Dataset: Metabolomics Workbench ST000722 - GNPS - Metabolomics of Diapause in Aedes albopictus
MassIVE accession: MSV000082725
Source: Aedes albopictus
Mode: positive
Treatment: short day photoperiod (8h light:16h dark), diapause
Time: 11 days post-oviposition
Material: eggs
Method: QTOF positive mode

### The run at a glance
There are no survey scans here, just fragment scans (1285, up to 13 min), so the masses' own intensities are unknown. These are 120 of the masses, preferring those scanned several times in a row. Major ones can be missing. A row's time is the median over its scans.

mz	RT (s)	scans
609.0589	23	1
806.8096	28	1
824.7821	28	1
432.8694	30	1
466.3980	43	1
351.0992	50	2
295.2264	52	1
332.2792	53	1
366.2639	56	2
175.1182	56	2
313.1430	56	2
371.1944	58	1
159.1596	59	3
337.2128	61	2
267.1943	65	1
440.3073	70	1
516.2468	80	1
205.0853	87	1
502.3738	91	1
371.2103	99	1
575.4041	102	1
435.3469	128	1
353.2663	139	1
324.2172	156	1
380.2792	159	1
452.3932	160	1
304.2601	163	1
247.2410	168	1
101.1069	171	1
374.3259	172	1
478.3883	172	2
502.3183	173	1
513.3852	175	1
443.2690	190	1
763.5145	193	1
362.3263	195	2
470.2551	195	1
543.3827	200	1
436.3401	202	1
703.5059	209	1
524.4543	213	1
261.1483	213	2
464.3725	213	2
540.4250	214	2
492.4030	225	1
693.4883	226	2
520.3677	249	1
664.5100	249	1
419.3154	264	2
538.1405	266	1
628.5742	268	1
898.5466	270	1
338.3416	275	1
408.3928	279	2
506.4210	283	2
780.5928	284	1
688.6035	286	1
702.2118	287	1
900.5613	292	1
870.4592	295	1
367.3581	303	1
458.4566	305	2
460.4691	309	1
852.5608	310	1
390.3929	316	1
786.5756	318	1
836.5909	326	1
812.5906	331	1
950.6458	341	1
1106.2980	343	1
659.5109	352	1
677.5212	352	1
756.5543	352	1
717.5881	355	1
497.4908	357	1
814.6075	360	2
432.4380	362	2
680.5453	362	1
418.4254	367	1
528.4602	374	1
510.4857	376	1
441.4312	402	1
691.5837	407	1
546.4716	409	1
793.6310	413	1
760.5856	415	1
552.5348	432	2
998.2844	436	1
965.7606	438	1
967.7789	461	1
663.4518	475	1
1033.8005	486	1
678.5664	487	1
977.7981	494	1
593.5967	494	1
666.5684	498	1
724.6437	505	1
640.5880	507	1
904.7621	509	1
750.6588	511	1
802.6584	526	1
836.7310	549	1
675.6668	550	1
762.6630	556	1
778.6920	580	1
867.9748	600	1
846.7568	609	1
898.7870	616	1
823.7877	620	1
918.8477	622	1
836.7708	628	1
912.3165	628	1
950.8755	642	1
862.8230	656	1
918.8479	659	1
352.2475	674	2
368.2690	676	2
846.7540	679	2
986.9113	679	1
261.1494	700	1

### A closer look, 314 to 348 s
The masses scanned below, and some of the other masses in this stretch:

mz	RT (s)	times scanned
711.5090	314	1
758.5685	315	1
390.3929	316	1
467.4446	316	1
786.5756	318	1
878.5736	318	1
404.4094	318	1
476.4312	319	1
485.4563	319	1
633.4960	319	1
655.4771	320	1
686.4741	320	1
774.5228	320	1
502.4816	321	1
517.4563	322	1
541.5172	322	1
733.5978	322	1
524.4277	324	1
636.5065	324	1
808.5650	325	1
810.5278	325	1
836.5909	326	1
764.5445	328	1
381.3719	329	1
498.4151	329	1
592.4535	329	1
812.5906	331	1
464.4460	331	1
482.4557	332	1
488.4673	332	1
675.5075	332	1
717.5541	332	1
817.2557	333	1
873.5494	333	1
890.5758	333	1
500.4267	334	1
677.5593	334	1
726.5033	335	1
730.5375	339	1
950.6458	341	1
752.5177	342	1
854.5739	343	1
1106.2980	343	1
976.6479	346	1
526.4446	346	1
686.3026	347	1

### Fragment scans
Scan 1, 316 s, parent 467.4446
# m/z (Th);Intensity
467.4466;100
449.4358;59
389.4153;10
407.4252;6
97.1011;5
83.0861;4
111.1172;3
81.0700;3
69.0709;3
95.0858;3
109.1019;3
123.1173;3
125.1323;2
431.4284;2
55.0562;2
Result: Composition C30H59O3+; not identified further. (p = 0.98). Likely class: Fatty Acyls.
Peaks:
  467.4466 C30H59O3+ (precursor)
  449.4358 C30H57O2+ (H2O lost)
  407.4252 C28H55O+ (C2H4O2 lost)
  389.4153 C28H53+ (C2H6O3 lost)
  125.1323 C9H17+
  123.1173 C9H15+
  111.1172 C8H15+
  109.1019 C8H13+
  97.1011 C7H13+
  95.0858 C7H11+
  83.0861 C6H11+
  81.0700 C6H9+

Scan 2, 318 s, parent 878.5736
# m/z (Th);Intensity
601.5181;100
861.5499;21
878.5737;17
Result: Ion C45H85NO13P+, likely [M+NH4]+ of C45H81O13P; structure open. (p = 1.00). Likely class: Glycerophospholipids.
Peaks:
  878.5737 C45H85NO13P+ (precursor)
  861.5499 C45H82O13P+ (NH3 lost)
  601.5181 C39H69O4+

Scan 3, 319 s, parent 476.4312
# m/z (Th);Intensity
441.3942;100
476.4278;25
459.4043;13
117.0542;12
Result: Ion C27H58NO5+, likely [M+NH4]+ of C27H54O5; structure open. (p = 0.99).
Peaks:
  476.4278 C27H58NO5+ (precursor)
  459.4043 C27H55O5+ (NH3 lost)
  441.3942 C27H53O4+ (H2O + NH3 lost)
  117.0542 C5H9O3+

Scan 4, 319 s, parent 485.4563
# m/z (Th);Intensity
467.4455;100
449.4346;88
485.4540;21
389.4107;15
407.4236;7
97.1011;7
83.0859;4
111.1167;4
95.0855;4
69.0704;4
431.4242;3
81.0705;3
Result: Composition C30H61O4+; not identified further. (p = 0.99). Likely class: Fatty Acyls.
Peaks:
  485.4540 C30H61O4+ (precursor)
  467.4455 C30H59O3+ (H2O lost)
  449.4346 C30H57O2+ (2 H2O lost)
  407.4236 C28H55O+ (C2H6O3 lost)
  111.1167 C8H15+
  97.1011 C7H13+
  83.0859 C6H11+

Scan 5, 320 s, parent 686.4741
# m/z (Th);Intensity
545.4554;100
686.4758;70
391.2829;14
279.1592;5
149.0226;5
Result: [M+H]+ of PE 32:3, C37H68NO8P (rule-based lipid annotation).
Peaks:
  686.4758 C37H69NO8P+ (precursor)
  545.4554 C35H61O4+ (C2H8NO4P lost)
  391.2829 C24H39O4+
  279.1592 C16H23O4+
  149.0226 C8H5O3+

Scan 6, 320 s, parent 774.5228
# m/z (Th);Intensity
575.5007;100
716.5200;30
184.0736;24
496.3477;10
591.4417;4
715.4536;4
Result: Tentatively the lipid PS 35:2 (C41H76NO10P, [M+H]+). (p = 0.67).
Peaks:
  716.5200 C39H75NO8P+ (C2H2O2 lost)
  591.4417 C39H59O4+
  575.5007 C37H67O4+ (C4H10NO6P lost)
  184.0736 C5H15NO4P+

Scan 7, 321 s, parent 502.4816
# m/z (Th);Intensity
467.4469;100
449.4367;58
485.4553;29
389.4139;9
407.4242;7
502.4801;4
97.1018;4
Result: Ion C30H64NO4+, likely [M+NH4]+ of C30H60O4; structure open. (p = 0.99).
Peaks:
  502.4801 C30H64NO4+ (precursor)
  485.4553 C30H61O4+ (NH3 lost)
  467.4469 C30H59O3+ (H2O + NH3 lost)
  449.4367 C30H57O2+ (2 H2O + NH3 lost)
  407.4242 C28H55O+
  389.4139 C28H53+

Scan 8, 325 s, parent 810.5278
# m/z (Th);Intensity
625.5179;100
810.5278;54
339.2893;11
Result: Composition C44H77NO10P+; not identified further. (p = 0.97). Likely class: Glycerophospholipids.
Peaks:
  810.5278 C44H77NO10P+ (precursor)
  339.2893 C21H39O3+

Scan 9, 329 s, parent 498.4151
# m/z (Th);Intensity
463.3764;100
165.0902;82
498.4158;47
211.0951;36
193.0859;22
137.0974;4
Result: Ion C29H56NO5+, likely [M+NH4]+ of C29H52O5; structure open. (p = 0.98).
Peaks:
  498.4158 C29H56NO5+ (precursor)
  463.3764 C29H51O4+ (H2O + NH3 lost)
  211.0951 C11H15O4+
  193.0859 C11H13O3+
  165.0902 C10H13O2+

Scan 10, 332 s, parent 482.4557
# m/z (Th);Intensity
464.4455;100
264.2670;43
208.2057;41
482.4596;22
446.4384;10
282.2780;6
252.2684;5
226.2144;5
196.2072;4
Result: Lipid: Cer 30:1;O2 (C30H59NO3, [M+H]+).
Peaks:
  482.4596 C30H60NO3+ (precursor)
  464.4455 C30H58NO2+ (H2O lost)
  282.2780 C18H36NO+
  264.2670 C18H34N+
  252.2684 C17H34N+
  208.2057 C14H26N+

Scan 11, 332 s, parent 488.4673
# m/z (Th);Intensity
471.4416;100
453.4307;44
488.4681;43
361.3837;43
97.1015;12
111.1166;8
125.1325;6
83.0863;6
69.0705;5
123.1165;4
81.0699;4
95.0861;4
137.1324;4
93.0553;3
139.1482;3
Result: Ion C29H62NO4+, likely [M+NH4]+ of C29H58O4; structure open. (p = 0.99).
Peaks:
  488.4681 C29H62NO4+ (precursor)
  471.4416 C29H59O4+ (NH3 lost)
  453.4307 C29H57O3+ (H2O + NH3 lost)
  361.3837 C26H49+
  125.1325 C9H17+
  123.1165 C9H15+
  111.1166 C8H15+
  97.1015 C7H13+
  83.0863 C6H11+
  69.0705 C5H9+

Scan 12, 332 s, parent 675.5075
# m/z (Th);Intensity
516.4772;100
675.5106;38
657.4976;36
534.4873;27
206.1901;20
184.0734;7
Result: Composition C36H72N2O7P+; not identified further. (p = 1.00). Likely class: Organic phosphoric acids and derivatives.
Peaks:
  675.5106 C36H72N2O7P+ (precursor)
  657.4976 C36H70N2O6P+ (H2O lost)
  534.4873 C34H64NO3+ (C2H8NO4P lost)
  516.4772 C34H62NO2+
  206.1901 C14H24N+
  184.0734 C5H15NO4P+

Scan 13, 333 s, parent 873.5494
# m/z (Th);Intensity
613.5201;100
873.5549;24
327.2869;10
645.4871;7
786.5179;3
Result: Probably PI 37:4, C46H81O13P, as [M+H]+. (p = 0.81).
Peaks:
  873.5549 C46H82O13P+ (precursor)
  613.5201 C40H69O4+
  327.2869 C20H39O3+

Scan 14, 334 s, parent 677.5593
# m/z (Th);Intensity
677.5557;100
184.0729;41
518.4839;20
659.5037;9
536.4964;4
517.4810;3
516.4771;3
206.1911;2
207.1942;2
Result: Fragments are those of a sphingomyelin. Mass fits SM 32:0;O2, C37H77N2O6P, as [M+H]+. Only the total of carbons and double bonds is known.
Peaks:
  677.5557 C37H78N2O6P+ (precursor)
  516.4771 C34H62NO2+
  206.1911 C14H24N+
  184.0729 C5H15NO4P+

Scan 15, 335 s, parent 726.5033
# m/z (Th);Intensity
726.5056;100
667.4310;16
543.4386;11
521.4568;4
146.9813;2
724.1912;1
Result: [M+Na]+ of PC 30:1, C38H74NO8P. (p = 0.98).
Peaks:
  726.5056 C38H74NNaO8P+ (precursor)
  667.4310 C35H65NaO8P+ (C3H9N lost)
  521.4568 C33H61O4+
  146.9813 C2H5NaO4P+

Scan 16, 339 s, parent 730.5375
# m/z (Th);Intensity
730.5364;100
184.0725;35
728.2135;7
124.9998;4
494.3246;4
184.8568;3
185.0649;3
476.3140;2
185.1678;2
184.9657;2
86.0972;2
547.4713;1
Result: PC 32:2, C40H76NO8P, [M+H]+; phosphatidylcholine by its class-specific fragments.
Peaks:
  730.5364 C40H77NO8P+ (precursor)
  494.3246 C24H49NO7P+
  476.3140 C24H47NO6P+
  184.0725 C5H15NO4P+
  124.9998 C2H6O4P+
  86.0972 C5H12N+

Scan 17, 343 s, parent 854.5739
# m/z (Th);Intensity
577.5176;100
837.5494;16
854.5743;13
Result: Ion C43H85NO13P+, likely [M+NH4]+ of C43H81O13P; structure open. (p = 1.00). Likely class: Glycerophospholipids.
Peaks:
  854.5743 C43H85NO13P+ (precursor)
  837.5494 C43H82O13P+ (NH3 lost)
  577.5176 C37H69O4+

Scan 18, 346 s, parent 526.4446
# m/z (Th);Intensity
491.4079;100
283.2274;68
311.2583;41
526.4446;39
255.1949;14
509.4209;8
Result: DG 28:2, C31H56O5, [M+NH4]+; diacylglycerol by its class-specific fragments.
Peaks:
  526.4446 C31H60NO5+ (precursor)
  509.4209 C31H57O5+ (NH3 lost)
  491.4079 C31H55O4+ (H2O + NH3 lost)
  311.2583 C19H35O3+
  283.2274 C17H31O3+
  255.1949 C15H27O3+

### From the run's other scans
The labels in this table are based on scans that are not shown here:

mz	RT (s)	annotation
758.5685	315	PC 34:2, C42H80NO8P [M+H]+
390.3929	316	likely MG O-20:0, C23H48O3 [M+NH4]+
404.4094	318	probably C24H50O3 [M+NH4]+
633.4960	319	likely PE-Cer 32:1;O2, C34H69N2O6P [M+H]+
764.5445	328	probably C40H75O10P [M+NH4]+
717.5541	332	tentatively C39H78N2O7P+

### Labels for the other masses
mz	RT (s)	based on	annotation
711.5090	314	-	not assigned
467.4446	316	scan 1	C30H59O3+
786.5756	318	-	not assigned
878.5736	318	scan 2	probably C45H81O13P [M+NH4]+
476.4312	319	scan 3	probably C27H54O5 [M+NH4]+
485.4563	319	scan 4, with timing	probably [M+H]+ of the molecule that gives 502.4816 (C30H60O4)
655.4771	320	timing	probably [M+Na]+ of the molecule that gives 633.4960 (likely PE-Cer 32:1;O2)
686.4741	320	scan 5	PE 32:3, C37H68NO8P [M+H]+
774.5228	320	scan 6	tentatively PS 35:2, C41H76NO10P [M+H]+
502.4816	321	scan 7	probably C30H60O4 [M+NH4]+
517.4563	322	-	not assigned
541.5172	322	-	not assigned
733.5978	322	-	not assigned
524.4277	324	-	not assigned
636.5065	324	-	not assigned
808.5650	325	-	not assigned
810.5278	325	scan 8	C44H77NO10P+
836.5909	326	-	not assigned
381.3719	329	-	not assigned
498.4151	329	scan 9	probably C29H52O5 [M+NH4]+
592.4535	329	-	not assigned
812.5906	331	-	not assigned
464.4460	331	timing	probably [M+H-H2O]+ of the molecule that gives 482.4557 (Cer 30:1;O2)
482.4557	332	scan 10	Cer 30:1;O2, C30H59NO3 [M+H]+
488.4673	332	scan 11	probably C29H58O4 [M+NH4]+
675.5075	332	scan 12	C36H72N2O7P+
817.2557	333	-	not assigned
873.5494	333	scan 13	likely PI 37:4, C46H81O13P [M+H]+
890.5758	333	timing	probably [M+NH4]+ of the molecule that gives 873.5494 (likely PI 37:4)
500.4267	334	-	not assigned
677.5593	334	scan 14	SM 32:0;O2, C37H77N2O6P [M+H]+
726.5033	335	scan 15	PC 30:1, C38H74NO8P [M+Na]+
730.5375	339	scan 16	PC 32:2, C40H76NO8P [M+H]+
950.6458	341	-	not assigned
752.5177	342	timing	probably [M+Na]+ of the molecule that gives 730.5375 (PC 32:2)
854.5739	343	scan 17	probably C43H81O13P [M+NH4]+
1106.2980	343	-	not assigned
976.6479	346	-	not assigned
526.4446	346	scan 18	DG 28:2, C31H56O5 [M+NH4]+
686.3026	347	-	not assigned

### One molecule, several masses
- At 319 s, 2 masses probably come from one molecule, likely PE-Cer 32:1;O2 (C34H69N2O6P): 633.4960 [M+H]+ and 655.4771 [M+Na]+.
- At 321 s, 2 masses probably come from one molecule, C30H60O4: 502.4816 [M+NH4]+ and 485.4563 [M+H]+.
- At 332 s, 2 masses probably come from one molecule, Cer 30:1;O2 (C30H59NO3): 482.4557 [M+H]+ and 464.4460 [M+H-H2O]+.
- At 333 s, 2 masses probably come from one molecule, likely PI 37:4 (C46H81O13P): 873.5494 [M+H]+ and 890.5758 [M+NH4]+.
- At 339 s, 2 masses probably come from one molecule, PC 32:2 (C40H76NO8P): 730.5375 [M+H]+ and 752.5177 [M+Na]+.